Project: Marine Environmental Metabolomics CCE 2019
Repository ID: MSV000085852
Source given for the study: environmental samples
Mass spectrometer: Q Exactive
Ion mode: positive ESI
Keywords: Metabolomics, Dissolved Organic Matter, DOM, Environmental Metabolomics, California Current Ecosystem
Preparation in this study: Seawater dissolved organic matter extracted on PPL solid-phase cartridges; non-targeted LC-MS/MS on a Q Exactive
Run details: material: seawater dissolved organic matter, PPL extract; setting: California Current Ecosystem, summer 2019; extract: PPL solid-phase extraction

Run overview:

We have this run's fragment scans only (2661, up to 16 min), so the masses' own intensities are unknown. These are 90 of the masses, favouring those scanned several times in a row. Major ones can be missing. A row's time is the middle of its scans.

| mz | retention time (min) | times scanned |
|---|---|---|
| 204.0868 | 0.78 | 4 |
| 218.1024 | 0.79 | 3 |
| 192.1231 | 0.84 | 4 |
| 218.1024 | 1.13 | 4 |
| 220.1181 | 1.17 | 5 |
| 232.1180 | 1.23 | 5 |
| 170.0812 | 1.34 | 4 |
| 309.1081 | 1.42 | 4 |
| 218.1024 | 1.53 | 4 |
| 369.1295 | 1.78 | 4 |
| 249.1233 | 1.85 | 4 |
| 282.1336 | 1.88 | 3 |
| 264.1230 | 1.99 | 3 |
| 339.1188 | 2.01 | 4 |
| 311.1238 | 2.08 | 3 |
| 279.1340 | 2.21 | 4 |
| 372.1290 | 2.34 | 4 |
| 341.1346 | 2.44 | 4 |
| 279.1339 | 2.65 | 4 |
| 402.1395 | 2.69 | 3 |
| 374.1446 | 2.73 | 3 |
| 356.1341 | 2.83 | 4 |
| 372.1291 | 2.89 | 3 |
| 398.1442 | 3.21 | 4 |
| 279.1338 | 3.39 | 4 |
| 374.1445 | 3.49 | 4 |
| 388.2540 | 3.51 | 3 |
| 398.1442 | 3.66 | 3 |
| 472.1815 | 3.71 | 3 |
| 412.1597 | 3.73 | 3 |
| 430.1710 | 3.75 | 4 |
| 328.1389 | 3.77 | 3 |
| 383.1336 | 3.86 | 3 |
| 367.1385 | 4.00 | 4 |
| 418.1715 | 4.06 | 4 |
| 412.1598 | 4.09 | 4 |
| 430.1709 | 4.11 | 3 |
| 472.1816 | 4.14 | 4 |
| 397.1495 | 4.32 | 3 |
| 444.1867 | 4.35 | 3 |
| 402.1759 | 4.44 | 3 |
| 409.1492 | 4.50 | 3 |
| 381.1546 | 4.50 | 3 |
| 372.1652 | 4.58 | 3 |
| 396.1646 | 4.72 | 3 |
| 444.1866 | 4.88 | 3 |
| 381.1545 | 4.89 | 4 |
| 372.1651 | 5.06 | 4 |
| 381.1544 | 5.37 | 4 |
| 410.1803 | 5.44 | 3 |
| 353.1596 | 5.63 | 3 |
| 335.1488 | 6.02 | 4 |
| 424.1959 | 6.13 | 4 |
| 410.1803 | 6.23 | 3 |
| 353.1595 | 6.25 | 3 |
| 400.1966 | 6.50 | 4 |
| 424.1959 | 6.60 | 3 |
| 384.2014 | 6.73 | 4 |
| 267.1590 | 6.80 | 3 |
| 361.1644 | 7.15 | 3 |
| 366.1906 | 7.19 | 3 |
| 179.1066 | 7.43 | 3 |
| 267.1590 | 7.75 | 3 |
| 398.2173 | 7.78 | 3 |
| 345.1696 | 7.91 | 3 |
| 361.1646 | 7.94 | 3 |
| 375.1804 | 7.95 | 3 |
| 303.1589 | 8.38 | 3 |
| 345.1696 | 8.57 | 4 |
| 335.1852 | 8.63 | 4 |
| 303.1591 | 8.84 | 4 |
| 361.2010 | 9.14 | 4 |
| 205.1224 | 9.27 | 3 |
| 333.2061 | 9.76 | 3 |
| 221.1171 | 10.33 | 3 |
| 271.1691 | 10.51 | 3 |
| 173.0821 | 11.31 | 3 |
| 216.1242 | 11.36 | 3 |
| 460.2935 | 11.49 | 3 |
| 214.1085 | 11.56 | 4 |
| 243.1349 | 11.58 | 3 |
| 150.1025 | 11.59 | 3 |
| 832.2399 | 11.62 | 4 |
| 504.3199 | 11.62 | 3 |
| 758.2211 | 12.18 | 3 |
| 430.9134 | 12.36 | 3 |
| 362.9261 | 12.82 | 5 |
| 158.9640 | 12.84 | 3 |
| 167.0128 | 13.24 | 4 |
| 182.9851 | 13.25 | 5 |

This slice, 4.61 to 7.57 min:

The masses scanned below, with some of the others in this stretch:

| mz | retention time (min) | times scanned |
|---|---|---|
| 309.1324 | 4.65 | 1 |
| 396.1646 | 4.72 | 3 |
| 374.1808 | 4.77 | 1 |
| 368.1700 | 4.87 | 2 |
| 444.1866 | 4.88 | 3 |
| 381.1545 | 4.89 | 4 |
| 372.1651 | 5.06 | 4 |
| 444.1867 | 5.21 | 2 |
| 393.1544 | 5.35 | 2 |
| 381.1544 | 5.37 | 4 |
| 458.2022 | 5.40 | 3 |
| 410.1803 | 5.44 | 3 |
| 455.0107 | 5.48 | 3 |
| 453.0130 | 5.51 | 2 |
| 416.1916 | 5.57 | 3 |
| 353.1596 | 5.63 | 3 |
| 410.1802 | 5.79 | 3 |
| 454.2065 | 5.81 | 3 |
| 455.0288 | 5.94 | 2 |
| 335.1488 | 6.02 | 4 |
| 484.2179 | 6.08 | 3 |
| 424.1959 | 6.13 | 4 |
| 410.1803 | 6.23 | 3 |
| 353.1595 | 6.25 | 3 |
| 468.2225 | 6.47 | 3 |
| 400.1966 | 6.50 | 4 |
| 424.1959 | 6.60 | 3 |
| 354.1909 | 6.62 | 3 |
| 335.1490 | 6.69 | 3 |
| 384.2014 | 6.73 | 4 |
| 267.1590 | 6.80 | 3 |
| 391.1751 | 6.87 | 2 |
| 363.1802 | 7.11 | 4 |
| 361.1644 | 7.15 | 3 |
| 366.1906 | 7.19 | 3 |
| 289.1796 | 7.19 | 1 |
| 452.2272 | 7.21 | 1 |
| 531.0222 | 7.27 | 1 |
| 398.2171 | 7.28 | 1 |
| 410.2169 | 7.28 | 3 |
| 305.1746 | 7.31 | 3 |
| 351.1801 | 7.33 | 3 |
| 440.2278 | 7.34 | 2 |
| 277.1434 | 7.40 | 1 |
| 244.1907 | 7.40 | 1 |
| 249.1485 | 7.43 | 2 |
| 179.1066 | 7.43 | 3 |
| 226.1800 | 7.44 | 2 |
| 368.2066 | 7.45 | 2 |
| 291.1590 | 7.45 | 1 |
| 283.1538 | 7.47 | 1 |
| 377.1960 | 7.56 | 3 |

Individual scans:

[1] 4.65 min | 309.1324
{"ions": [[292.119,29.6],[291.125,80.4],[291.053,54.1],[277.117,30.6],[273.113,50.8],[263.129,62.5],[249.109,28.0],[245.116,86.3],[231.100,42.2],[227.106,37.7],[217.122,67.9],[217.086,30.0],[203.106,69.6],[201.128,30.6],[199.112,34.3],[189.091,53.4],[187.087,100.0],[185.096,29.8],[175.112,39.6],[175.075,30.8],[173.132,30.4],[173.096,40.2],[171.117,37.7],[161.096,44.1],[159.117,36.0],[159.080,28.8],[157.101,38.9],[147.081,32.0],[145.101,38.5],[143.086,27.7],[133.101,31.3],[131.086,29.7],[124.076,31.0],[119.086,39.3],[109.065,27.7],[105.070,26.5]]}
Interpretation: Precursor loses 2 H2O to 273.113, CH2O2 + H2O to 245.116, C6H10O5 to 147.081. Small ions: 173.132 C13H17+, 159.080 C11H11O+, 143.086 C11H11+, 131.086 C10H11+, 124.076 C7H10NO+, 119.086 C9H11+, 109.065 C7H9O+, 105.070 C8H9+. No formula scored well. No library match.

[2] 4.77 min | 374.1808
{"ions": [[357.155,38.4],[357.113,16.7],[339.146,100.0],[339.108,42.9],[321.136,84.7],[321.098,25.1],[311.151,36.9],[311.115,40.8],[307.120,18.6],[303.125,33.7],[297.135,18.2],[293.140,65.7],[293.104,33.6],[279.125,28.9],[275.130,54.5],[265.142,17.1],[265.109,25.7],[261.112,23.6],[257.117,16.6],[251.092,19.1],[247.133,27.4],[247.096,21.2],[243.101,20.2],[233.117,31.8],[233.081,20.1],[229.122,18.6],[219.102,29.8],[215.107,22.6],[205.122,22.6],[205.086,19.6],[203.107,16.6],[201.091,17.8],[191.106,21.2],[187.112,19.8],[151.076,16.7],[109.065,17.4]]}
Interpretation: Ion C17H28NO8+, likely [M+NH4]+ of C17H24O8; structure open.

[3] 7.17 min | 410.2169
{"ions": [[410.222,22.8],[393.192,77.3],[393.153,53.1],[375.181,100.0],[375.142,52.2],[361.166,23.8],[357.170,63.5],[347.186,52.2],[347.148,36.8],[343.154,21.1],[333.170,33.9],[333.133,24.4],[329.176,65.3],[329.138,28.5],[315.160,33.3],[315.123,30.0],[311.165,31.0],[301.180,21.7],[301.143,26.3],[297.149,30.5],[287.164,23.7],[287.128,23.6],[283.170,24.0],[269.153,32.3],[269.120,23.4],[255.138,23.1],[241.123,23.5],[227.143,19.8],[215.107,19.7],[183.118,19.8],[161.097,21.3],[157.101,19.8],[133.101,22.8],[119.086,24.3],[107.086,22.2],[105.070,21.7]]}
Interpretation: Ion C21H32NO7+, likely [M+NH4]+ of C21H28O7; structure open. Confidence 0.97.
Peak formulas, by exact mass: 105.070 C8H9+ | 107.086 C8H11+ | 119.086 C9H11+ | 183.118 C14H15+ | 215.107 C14H15O2+ | 227.143 C16H19O+ | 269.153 C18H21O2+ | 283.170 C19H23O2+ | 287.164 C18H23O3+ | 297.149 C19H21O3+ | 301.180 C19H25O3+ | 311.165 C20H23O3+ | 315.123 C18H19O5+ | 315.160 C19H23O4+ | 329.176 C20H25O4+ | 333.170 C19H25O5+ (C2H7NO2 lost) | 343.154 C20H23O5+ | 347.186 C20H27O5+ (CH5NO2 lost) | 357.170 C21H25O5+ (2 H2O + NH3 lost) | 361.166 C20H25O6+ | 375.181 C21H27O6+ (H2O + NH3 lost) | 393.192 C21H29O7+ (NH3 lost) | 410.222 C21H32NO7+ (precursor)

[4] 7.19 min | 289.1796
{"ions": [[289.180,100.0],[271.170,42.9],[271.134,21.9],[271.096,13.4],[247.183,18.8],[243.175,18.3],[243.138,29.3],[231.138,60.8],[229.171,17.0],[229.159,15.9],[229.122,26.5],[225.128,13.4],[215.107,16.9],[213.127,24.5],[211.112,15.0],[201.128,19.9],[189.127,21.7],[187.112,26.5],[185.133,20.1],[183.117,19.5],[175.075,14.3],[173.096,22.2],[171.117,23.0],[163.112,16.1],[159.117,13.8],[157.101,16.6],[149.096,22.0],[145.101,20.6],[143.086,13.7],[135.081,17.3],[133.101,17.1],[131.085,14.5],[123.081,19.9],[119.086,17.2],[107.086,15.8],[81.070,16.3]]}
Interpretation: Composition C18H25O3+; not identified further. Confidence 1.00.
Peak formulas, by exact mass: 81.070 C6H9+ | 107.086 C8H11+ | 119.086 C9H11+ | 123.081 C8H11O+ | 131.085 C10H11+ | 135.081 C9H11O+ | 143.086 C11H11+ | 149.096 C10H13O+ | 163.112 C11H15O+ | 171.117 C13H15+ | 175.075 C11H11O2+ | 183.117 C14H15+ | 185.133 C14H17+ | 187.112 C13H15O+ | 189.127 C13H17O+ | 201.128 C14H17O+ (C4H8O2 lost) | 211.112 C15H15O+ | 213.127 C15H17O+ (C3H8O2 lost) | 215.107 C14H15O2+ (C4H10O lost) | 225.128 C16H17O+ | 229.122 C15H17O2+ (C3H8O lost) | 229.159 C16H21O+ (C2H4O2 lost) | 231.138 C15H19O2+ (C3H6O lost) | 243.138 C16H19O2+ (C2H6O lost) | 243.175 C17H23O+ (CH2O2 lost) | 271.170 C18H23O2+ (H2O lost) | 289.180 C18H25O3+ (precursor)

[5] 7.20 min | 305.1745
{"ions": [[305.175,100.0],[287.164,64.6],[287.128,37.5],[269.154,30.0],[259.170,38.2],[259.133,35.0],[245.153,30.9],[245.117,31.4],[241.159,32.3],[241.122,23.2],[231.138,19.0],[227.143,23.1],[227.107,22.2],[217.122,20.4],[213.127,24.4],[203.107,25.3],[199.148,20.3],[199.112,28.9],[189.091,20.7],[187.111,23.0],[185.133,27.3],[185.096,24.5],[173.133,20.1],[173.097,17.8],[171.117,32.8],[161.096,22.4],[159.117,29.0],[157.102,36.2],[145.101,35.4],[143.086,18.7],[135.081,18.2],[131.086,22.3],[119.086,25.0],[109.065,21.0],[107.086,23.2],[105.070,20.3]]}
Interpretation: Composition C18H25O4+; not identified further. Confidence 1.00.
Peak formulas, by exact mass: 105.070 C8H9+ | 107.086 C8H11+ | 109.065 C7H9O+ | 119.086 C9H11+ | 131.086 C10H11+ | 135.081 C9H11O+ | 143.086 C11H11+ | 171.117 C13H15+ | 173.133 C13H17+ | 185.096 C13H13O+ | 185.133 C14H17+ | 187.111 C13H15O+ | 189.091 C12H13O2+ | 199.112 C14H15O+ | 199.148 C15H19+ | 203.107 C13H15O2+ | 213.127 C15H17O+ (C3H8O3 lost) | 227.107 C15H15O2+ | 227.143 C16H19O+ (C2H6O3 lost) | 231.138 C15H19O2+ (C3H6O2 lost) | 241.122 C16H17O2+ | 241.159 C17H21O+ (CH2O2 + H2O lost) | 245.153 C16H21O2+ (C2H4O2 lost) | 259.133 C16H19O3+ (C2H6O lost) | 259.170 C17H23O2+ (CH2O2 lost) | 269.154 C18H21O2+ (2 H2O lost) | 287.164 C18H23O3+ (H2O lost) | 305.175 C18H25O4+ (precursor)

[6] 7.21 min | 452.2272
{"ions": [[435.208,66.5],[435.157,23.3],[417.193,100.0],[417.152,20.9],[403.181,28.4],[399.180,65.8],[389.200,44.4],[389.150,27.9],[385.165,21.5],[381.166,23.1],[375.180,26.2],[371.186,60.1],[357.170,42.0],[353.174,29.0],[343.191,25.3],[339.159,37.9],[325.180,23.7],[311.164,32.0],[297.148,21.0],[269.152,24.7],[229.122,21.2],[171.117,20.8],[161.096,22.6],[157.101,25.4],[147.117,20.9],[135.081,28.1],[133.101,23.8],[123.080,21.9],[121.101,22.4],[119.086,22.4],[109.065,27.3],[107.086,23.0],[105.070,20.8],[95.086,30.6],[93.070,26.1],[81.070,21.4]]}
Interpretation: Ion C23H34NO8+, likely [M+NH4]+ of C23H30O8; structure open. Confidence 0.96.
Peak formulas, by exact mass: 81.070 C6H9+ | 93.070 C7H9+ | 95.086 C7H11+ | 105.070 C8H9+ | 107.086 C8H11+ | 109.065 C7H9O+ | 119.086 C9H11+ | 123.080 C8H11O+ | 135.081 C9H11O+ | 147.117 C11H15+ | 171.117 C13H15+ | 229.122 C15H17O2+ | 311.164 C20H23O3+ | 325.180 C21H25O3+ | 339.159 C21H23O4+ | 343.191 C21H27O4+ | 357.170 C21H25O5+ | 371.186 C22H27O5+ | 375.180 C21H27O6+ (C2H7NO2 lost) | 385.165 C22H25O6+ | 417.193 C23H29O7+ (H2O + NH3 lost)

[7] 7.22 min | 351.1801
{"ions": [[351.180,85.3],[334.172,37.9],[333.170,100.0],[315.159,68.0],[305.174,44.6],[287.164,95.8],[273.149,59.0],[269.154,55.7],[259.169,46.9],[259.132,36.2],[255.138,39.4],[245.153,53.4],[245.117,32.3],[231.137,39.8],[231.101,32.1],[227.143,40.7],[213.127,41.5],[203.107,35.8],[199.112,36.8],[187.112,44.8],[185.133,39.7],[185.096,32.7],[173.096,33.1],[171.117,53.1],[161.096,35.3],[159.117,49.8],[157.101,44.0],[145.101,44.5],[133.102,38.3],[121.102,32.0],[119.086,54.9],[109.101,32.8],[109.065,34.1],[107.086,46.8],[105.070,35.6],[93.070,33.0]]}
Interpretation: Ion C19H27O6+, likely [M+H]+ of C19H26O6; structure open. Confidence 0.92.
Peak formulas, by exact mass: 93.070 C7H9+ | 105.070 C8H9+ | 107.086 C8H11+ | 109.065 C7H9O+ | 109.101 C8H13+ | 119.086 C9H11+ | 171.117 C13H15+ | 185.096 C13H13O+ | 185.133 C14H17+ | 187.112 C13H15O+ | 199.112 C14H15O+ | 203.107 C13H15O2+ | 213.127 C15H17O+ | 227.143 C16H19O+ | 231.101 C14H15O3+ | 245.153 C16H21O2+ | 255.138 C17H19O2+ | 259.169 C17H23O2+ (C2H4O4 lost) | 269.154 C18H21O2+ | 273.149 C17H21O3+ (C2H6O3 lost) | 287.164 C18H23O3+ (CH2O2 + H2O lost) | 305.174 C18H25O4+ (CH2O2 lost) | 315.159 C19H23O4+ (2 H2O lost) | 333.170 C19H25O5+ (H2O lost) | 351.180 C19H27O6+ (precursor)

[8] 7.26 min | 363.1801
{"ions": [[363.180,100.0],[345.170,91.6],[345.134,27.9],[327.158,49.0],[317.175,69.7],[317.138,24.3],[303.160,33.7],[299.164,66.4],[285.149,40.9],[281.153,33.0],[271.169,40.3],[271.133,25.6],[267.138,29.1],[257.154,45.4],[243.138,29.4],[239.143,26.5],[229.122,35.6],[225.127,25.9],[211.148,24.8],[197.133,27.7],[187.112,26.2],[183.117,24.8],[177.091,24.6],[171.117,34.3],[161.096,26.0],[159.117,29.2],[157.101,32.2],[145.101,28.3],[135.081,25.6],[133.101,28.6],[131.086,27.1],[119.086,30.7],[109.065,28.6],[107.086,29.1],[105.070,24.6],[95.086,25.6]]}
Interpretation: Composition C20H27O6+; not identified further. Confidence 1.00.
Peak formulas, by exact mass: 95.086 C7H11+ | 105.070 C8H9+ | 107.086 C8H11+ | 109.065 C7H9O+ | 119.086 C9H11+ | 131.086 C10H11+ | 135.081 C9H11O+ | 171.117 C13H15+ | 177.091 C11H13O2+ | 183.117 C14H15+ | 187.112 C13H15O+ | 197.133 C15H17+ | 211.148 C16H19+ | 225.127 C16H17O+ | 229.122 C15H17O2+ | 239.143 C17H19O+ | 243.138 C16H19O2+ | 257.154 C17H21O2+ | 267.138 C18H19O2+ | 271.133 C17H19O3+ (C3H8O3 lost) | 271.169 C18H23O2+ (C2H4O4 lost) | 281.153 C19H21O2+ | 285.149 C18H21O3+ (C2H6O3 lost) | 299.164 C19H23O3+ (CH2O2 + H2O lost) | 303.160 C18H23O4+ (C2H4O2 lost) | 317.175 C19H25O4+ (CH2O2 lost) | 345.170 C20H25O5+ (H2O lost) | 363.180 C20H27O6+ (precursor)

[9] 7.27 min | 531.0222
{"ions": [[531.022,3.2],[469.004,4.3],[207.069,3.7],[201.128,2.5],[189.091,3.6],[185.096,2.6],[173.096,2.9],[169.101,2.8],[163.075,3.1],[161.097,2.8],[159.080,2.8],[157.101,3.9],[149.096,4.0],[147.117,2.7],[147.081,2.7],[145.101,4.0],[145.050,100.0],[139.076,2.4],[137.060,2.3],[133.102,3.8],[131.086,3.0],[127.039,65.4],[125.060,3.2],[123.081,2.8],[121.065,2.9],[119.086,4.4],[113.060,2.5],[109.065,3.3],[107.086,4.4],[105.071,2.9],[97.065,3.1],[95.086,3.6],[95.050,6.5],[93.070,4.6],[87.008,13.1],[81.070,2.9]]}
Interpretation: Small ions: 145.050 C6H9O4+, 127.039 C6H7O3+, 95.050 C6H7O+, 87.008 C3H3O3+. Tentative formulas, best first: C23H15O13S+, score 0.17. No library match.

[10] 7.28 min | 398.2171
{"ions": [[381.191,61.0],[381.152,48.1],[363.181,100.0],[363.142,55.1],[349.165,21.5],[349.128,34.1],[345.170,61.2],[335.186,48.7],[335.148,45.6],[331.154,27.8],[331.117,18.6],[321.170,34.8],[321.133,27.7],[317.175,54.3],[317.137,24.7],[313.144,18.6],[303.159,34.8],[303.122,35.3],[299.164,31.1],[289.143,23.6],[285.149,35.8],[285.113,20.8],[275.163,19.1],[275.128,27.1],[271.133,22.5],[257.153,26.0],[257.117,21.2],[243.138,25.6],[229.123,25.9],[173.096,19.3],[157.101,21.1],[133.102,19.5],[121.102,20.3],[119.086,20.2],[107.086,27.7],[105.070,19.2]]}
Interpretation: Ion C20H32NO7+, likely [M+NH4]+ of C20H28O7; structure open. Confidence 0.97.
Peak formulas, by exact mass: 105.070 C8H9+ | 107.086 C8H11+ | 119.086 C9H11+ | 271.133 C17H19O3+ | 285.113 C17H17O4+ | 285.149 C18H21O3+ | 289.143 C17H21O4+ | 299.164 C19H23O3+ | 303.159 C18H23O4+ | 313.144 C19H21O4+ | 317.175 C19H25O4+ | 321.133 C17H21O6+ | 321.170 C18H25O5+ (C2H7NO2 lost) | 331.154 C19H23O5+ | 335.186 C19H27O5+ (CH5NO2 lost) | 345.170 C20H25O5+ (2 H2O + NH3 lost) | 349.165 C19H25O6+ | 363.181 C20H27O6+ (H2O + NH3 lost) | 381.191 C20H29O7+ (NH3 lost)

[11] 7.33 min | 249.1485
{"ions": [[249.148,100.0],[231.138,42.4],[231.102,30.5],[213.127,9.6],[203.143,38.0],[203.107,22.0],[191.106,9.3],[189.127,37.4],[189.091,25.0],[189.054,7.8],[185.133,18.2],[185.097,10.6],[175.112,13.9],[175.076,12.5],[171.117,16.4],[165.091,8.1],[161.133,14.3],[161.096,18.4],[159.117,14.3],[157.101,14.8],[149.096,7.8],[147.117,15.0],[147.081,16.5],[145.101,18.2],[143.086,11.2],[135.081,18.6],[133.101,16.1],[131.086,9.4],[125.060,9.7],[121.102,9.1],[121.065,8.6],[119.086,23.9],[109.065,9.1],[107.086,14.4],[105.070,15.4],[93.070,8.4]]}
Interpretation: Ion C15H21O3+, likely [M+H]+ of C15H20O3; structure open. Confidence 0.81. Class: Prenol lipids.
Peak formulas, by exact mass: 93.070 C7H9+ | 105.070 C8H9+ | 107.086 C8H11+ | 109.065 C7H9O+ | 119.086 C9H11+ | 121.065 C8H9O+ | 125.060 C7H9O2+ | 131.086 C10H11+ | 135.081 C9H11O+ | 143.086 C11H11+ | 147.081 C10H11O+ | 147.117 C11H15+ | 149.096 C10H13O+ | 161.133 C12H17+ (C3H4O3 lost) | 165.091 C10H13O2+ (C5H8O lost) | 171.117 C13H15+ (C2H6O3 lost) | 175.076 C11H11O2+ (C4H10O lost) | 175.112 C12H15O+ (C3H6O2 lost) | 185.097 C13H13O+ | 185.133 C14H17+ (CH2O2 + H2O lost) | 189.091 C12H13O2+ (C3H8O lost) | 189.127 C13H17O+ (C2H4O2 lost) | 191.106 C12H15O2+ (C3H6O lost) | 203.107 C13H15O2+ (C2H6O lost) | 203.143 C14H19O+ (CH2O2 lost) | 213.127 C15H17O+ (2 H2O lost) | 231.138 C15H19O2+ (H2O lost) | 249.148 C15H21O3+ (precursor)

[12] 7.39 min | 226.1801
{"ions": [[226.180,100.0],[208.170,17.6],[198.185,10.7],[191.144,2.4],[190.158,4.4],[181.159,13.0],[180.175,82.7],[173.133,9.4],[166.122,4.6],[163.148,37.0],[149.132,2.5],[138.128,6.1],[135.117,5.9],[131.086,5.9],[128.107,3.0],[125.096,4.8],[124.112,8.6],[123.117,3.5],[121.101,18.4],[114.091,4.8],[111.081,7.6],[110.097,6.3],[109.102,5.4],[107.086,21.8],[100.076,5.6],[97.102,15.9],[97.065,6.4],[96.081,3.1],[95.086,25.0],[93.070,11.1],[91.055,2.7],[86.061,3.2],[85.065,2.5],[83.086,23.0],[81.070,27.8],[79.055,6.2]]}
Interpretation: Level 3: related to the [M+H-H2O]+ ion of Brassylic acid, O=C(O)CCCCCCCCCCCC(=O)O, with +HN -O (-0.9840 Da). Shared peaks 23, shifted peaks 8. Ion formula C13H24NO2+. Likely change: O replaced by NH (such as acid to amide). Treat the relationship as a lead only.
Peak formulas, by exact mass: 79.055 C6H7+ | 81.070 C6H9+ | 83.086 C6H11+ | 85.065 C5H9O+ | 91.055 C7H7+ | 93.070 C7H9+ | 95.086 C7H11+ | 96.081 C6H10N+ | 97.065 C6H9O+ | 97.102 C7H13+ | 100.076 C5H10NO+ | 107.086 C8H11+ | 109.102 C8H13+ | 110.097 C7H12N+ | 111.081 C7H11O+ | 114.091 C6H12NO+ | 123.117 C9H15+ | 124.112 C8H14N+ | 125.096 C8H13O+ | 128.107 C7H14NO+ (C6H10O lost) | 131.086 C10H11+ | 135.117 C10H15+ (C3H9NO2 lost) | 138.128 C9H16N+ (C4H8O2 lost) | 149.132 C11H17+ (C2H7NO2 lost) | 163.148 C12H19+ (CH5NO2 lost) | 173.133 C13H17+ (2 H2O + NH3 lost) | 180.175 C12H22N+ (CH2O2 lost) | 181.159 C12H21O+ (CH3NO lost) | 191.144 C13H19O+ (H2O + NH3 lost) | 208.170 C13H22NO+ (H2O lost) | 226.180 C13H24NO2+ (precursor)

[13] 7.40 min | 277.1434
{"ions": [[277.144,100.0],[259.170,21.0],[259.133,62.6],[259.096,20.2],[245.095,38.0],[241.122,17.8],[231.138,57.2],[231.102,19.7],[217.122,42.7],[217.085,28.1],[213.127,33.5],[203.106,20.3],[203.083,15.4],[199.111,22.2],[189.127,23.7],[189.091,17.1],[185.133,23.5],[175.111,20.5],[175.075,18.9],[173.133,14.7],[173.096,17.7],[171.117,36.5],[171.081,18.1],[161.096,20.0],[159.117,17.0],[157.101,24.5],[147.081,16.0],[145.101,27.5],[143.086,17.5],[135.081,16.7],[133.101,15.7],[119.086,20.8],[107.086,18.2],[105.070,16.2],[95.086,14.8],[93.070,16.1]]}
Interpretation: Composition C16H21O4+; not identified further. Confidence 1.00.
Peak formulas, by exact mass: 93.070 C7H9+ | 95.086 C7H11+ | 105.070 C8H9+ | 107.086 C8H11+ | 119.086 C9H11+ | 135.081 C9H11O+ | 143.086 C11H11+ | 147.081 C10H11O+ | 171.081 C12H11O+ | 171.117 C13H15+ | 173.133 C13H17+ | 175.075 C11H11O2+ | 175.111 C12H15O+ | 185.133 C14H17+ (C2H4O4 lost) | 189.091 C12H13O2+ (C4H8O2 lost) | 189.127 C13H17O+ (C3H4O3 lost) | 199.111 C14H15O+ (C2H6O3 lost) | 213.127 C15H17O+ (CH2O2 + H2O lost) | 217.122 C14H17O2+ (C2H4O2 lost) | 231.102 C14H15O3+ (C2H6O lost) | 231.138 C15H19O2+ (CH2O2 lost) | 241.122 C16H17O2+ (2 H2O lost) | 259.133 C16H19O3+ (H2O lost) | 277.144 C16H21O4+ (precursor)

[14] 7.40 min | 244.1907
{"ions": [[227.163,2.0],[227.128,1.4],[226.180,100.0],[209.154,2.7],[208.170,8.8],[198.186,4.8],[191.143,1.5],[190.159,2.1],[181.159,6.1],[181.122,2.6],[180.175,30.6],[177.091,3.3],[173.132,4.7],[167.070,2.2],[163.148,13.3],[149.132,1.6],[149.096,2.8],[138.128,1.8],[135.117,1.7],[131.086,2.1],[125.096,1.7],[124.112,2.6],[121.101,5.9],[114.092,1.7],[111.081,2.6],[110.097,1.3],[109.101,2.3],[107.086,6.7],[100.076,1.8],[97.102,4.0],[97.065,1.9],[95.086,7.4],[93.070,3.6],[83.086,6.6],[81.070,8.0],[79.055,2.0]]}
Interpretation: Ion C13H26NO3+, likely [M+H]+ of C13H25NO3; structure open. Confidence 0.98. Class: Fatty Acyls.
Peak formulas, by exact mass: 81.070 C6H9+ | 83.086 C6H11+ | 95.086 C7H11+ | 97.102 C7H13+ | 107.086 C8H11+ | 163.148 C12H19+ | 173.132 C13H17+ | 180.175 C12H22N+ (CH2O2 + H2O lost) | 181.159 C12H21O+ (CH5NO2 lost) | 198.186 C12H24NO+ (CH2O2 lost) | 208.170 C13H22NO+ (2 H2O lost) | 226.180 C13H24NO2+ (H2O lost)
Ranked candidates for C13H25NO3 [M+H]+: 13-amino-13-oxotridecanoic acid, NC(=O)CCCCCCCCCCCC(=O)O (in silico) 21% | something else 79%

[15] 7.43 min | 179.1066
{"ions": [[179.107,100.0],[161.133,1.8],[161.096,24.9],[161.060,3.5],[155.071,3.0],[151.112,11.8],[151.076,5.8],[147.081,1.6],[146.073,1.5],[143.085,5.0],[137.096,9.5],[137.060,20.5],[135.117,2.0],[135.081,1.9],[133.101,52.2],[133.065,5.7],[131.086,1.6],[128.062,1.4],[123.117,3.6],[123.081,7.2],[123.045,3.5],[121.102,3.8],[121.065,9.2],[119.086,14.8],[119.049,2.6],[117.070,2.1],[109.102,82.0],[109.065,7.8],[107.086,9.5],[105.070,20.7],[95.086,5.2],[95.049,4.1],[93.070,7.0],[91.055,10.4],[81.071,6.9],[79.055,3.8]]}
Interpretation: Composition C11H15O2+; not identified further. Confidence 1.00.
Peak formulas, by exact mass: 79.055 C6H7+ | 81.071 C6H9+ (C5H6O2 lost) | 91.055 C7H7+ (C4H8O2 lost) | 93.070 C7H9+ (C4H6O2 lost) | 95.049 C6H7O+ (C5H8O lost) | 95.086 C7H11+ (C4H4O2 lost) | 105.070 C8H9+ (C3H6O2 lost) | 107.086 C8H11+ (C3H4O2 lost) | 109.065 C7H9O+ (C4H6O lost) | 109.102 C8H13+ (C3H2O2 lost) | 119.086 C9H11+ (C2H4O2 lost) | 121.065 C8H9O+ (C3H6O lost) | 123.045 C7H7O2+ (C4H8 lost) | 123.081 C8H11O+ (C3H4O lost) | 123.117 C9H15+ (C2O2 lost) | 133.065 C9H9O+ (C2H6O lost) | 137.060 C8H9O2+ (C3H6 lost) | 137.096 C9H13O+ (C2H2O lost) | 143.085 C11H11+ (2 H2O lost) | 151.076 C9H11O2+ (C2H4 lost) | 151.112 C10H15O+ (CO lost) | 179.107 C11H15O2+ (precursor)

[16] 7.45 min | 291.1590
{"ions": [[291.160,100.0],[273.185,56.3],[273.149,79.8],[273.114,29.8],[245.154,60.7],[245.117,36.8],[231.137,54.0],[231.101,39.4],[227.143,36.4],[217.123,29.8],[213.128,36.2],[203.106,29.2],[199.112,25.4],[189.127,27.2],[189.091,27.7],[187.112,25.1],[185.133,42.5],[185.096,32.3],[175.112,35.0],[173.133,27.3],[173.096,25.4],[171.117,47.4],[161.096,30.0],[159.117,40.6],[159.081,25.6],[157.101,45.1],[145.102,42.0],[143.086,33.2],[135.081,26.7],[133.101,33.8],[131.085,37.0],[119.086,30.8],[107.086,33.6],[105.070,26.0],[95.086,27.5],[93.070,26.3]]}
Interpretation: Composition C17H23O4+; not identified further. Confidence 1.00.
Peak formulas, by exact mass: 93.070 C7H9+ | 95.086 C7H11+ | 105.070 C8H9+ | 107.086 C8H11+ | 119.086 C9H11+ | 131.085 C10H11+ | 135.081 C9H11O+ | 143.086 C11H11+ | 159.081 C11H11O+ | 171.117 C13H15+ | 173.133 C13H17+ | 175.112 C12H15O+ | 185.096 C13H13O+ | 185.133 C14H17+ | 187.112 C13H15O+ | 189.091 C12H13O2+ | 189.127 C13H17O+ | 199.112 C14H15O+ (C3H8O3 lost) | 203.106 C13H15O2+ (C4H8O2 lost) | 213.128 C15H17O+ (C2H6O3 lost) | 217.123 C14H17O2+ (C3H6O2 lost) | 227.143 C16H19O+ (CH2O2 + H2O lost) | 231.101 C14H15O3+ (C3H8O lost) | 245.117 C15H17O3+ (C2H6O lost) | 245.154 C16H21O2+ (CH2O2 lost) | 273.149 C17H21O3+ (H2O lost) | 291.160 C17H23O4+ (precursor)

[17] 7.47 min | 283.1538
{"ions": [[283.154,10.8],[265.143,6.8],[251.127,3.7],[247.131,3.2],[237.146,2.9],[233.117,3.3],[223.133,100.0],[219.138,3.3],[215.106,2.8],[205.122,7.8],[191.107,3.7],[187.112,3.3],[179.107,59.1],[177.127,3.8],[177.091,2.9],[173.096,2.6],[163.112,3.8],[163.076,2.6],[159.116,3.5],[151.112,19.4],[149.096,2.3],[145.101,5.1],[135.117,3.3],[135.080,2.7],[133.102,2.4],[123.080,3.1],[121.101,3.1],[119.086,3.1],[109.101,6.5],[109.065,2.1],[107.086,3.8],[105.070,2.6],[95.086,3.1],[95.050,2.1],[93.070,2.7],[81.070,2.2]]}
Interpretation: Ion C15H23O5+, likely [M+H]+ of C15H22O5; structure open. Confidence 0.95.
Peak formulas, by exact mass: 109.101 C8H13+ | 151.112 C10H15O+ | 179.107 C11H15O2+ | 205.122 C13H17O2+ (C2H6O3 lost) | 223.133 C13H19O3+ (C2H4O2 lost) | 265.143 C15H21O4+ (H2O lost) | 283.154 C15H23O5+ (precursor)

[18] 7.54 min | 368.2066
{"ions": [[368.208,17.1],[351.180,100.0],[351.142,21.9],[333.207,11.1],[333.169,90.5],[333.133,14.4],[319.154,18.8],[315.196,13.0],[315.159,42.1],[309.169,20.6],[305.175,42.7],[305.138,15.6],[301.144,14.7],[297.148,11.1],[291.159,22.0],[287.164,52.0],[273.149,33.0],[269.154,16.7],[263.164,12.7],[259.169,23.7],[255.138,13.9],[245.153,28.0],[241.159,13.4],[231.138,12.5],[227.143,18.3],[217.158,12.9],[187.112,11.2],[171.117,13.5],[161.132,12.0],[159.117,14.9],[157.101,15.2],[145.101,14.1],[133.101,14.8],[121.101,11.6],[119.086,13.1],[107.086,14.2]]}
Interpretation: Ion C19H30NO6+, likely [M+NH4]+ of C19H26O6; structure open. Confidence 0.96.
Peak formulas, by exact mass: 107.086 C8H11+ | 119.086 C9H11+ | 161.132 C12H17+ | 171.117 C13H15+ | 187.112 C13H15O+ | 217.158 C15H21O+ | 227.143 C16H19O+ | 231.138 C15H19O2+ | 241.159 C17H21O+ | 245.153 C16H21O2+ | 255.138 C17H19O2+ | 259.169 C17H23O2+ | 263.164 C16H23O3+ | 269.154 C18H21O2+ | 273.149 C17H21O3+ | 287.164 C18H23O3+ | 291.159 C17H23O4+ (C2H7NO2 lost) | 301.144 C18H21O4+ | 305.138 C17H21O5+ | 305.175 C18H25O4+ (CH5NO2 lost) | 315.159 C19H23O4+ (2 H2O + NH3 lost) | 319.154 C18H23O5+ | 351.180 C19H27O6+ (NH3 lost) | 368.208 C19H30NO6+ (precursor)

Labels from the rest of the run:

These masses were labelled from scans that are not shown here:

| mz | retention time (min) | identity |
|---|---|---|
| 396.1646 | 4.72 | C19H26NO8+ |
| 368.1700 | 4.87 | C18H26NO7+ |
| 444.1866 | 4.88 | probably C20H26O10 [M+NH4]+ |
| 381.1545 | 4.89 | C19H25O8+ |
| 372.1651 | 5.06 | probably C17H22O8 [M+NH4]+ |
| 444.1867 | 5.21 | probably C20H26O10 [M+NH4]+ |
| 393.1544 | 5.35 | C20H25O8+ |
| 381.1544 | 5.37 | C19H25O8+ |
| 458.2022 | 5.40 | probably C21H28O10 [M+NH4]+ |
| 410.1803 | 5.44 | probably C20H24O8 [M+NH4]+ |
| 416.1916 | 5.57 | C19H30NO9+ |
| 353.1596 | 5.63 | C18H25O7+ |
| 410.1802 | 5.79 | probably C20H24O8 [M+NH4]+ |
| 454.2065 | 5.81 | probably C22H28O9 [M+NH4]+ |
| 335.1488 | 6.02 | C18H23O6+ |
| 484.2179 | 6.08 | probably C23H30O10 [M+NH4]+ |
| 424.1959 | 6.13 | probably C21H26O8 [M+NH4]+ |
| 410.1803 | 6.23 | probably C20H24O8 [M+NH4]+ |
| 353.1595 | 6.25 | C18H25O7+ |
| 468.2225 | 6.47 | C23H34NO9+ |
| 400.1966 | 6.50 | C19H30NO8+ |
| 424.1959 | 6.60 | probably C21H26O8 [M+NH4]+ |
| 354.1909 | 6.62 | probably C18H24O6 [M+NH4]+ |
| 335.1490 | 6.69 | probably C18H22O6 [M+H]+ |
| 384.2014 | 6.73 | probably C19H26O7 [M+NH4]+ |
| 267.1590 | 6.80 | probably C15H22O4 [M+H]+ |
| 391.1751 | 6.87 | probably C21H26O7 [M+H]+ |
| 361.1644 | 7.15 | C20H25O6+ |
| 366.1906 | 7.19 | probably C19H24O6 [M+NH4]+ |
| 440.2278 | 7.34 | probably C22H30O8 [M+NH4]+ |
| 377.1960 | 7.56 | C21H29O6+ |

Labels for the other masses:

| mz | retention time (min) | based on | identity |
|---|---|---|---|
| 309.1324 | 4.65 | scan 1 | unknown |
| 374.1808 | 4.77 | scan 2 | probably C17H24O8 [M+NH4]+ |
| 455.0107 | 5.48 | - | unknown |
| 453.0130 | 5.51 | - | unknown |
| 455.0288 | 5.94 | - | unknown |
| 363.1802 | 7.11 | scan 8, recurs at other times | C20H27O6+ (perhaps background, or a peak's tail) |
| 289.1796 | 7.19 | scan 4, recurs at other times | C18H25O3+ (perhaps background, or a peak's tail) |
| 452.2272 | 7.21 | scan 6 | probably C23H30O8 [M+NH4]+ |
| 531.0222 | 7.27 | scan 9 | unknown |
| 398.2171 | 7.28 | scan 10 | probably C20H28O7 [M+NH4]+ |
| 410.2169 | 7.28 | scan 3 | probably C21H28O7 [M+NH4]+ |
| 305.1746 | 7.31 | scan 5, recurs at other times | C18H25O4+ (perhaps background, or a peak's tail) |
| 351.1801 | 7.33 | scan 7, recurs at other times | probably C19H26O6 [M+H]+ (perhaps background, or a peak's tail) |
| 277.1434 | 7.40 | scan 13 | C16H21O4+ |
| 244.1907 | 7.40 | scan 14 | probably C13H25NO3 [M+H]+ |
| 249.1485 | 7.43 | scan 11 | probably C15H20O3 [M+H]+ |
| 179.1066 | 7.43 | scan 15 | C11H15O2+ |
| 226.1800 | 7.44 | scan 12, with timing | probably [M+H-H2O]+ of the molecule that gives 244.1907 (C13H25NO3) |
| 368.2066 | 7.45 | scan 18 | probably C19H26O6 [M+NH4]+ |
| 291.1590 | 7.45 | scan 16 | C17H23O4+ |
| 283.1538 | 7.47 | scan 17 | probably C15H22O5 [M+H]+ |

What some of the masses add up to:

- At 7.40 min, 2 masses probably come from one molecule, C13H25NO3: 244.1907 [M+H]+ and 226.1800 [M+H-H2O]+.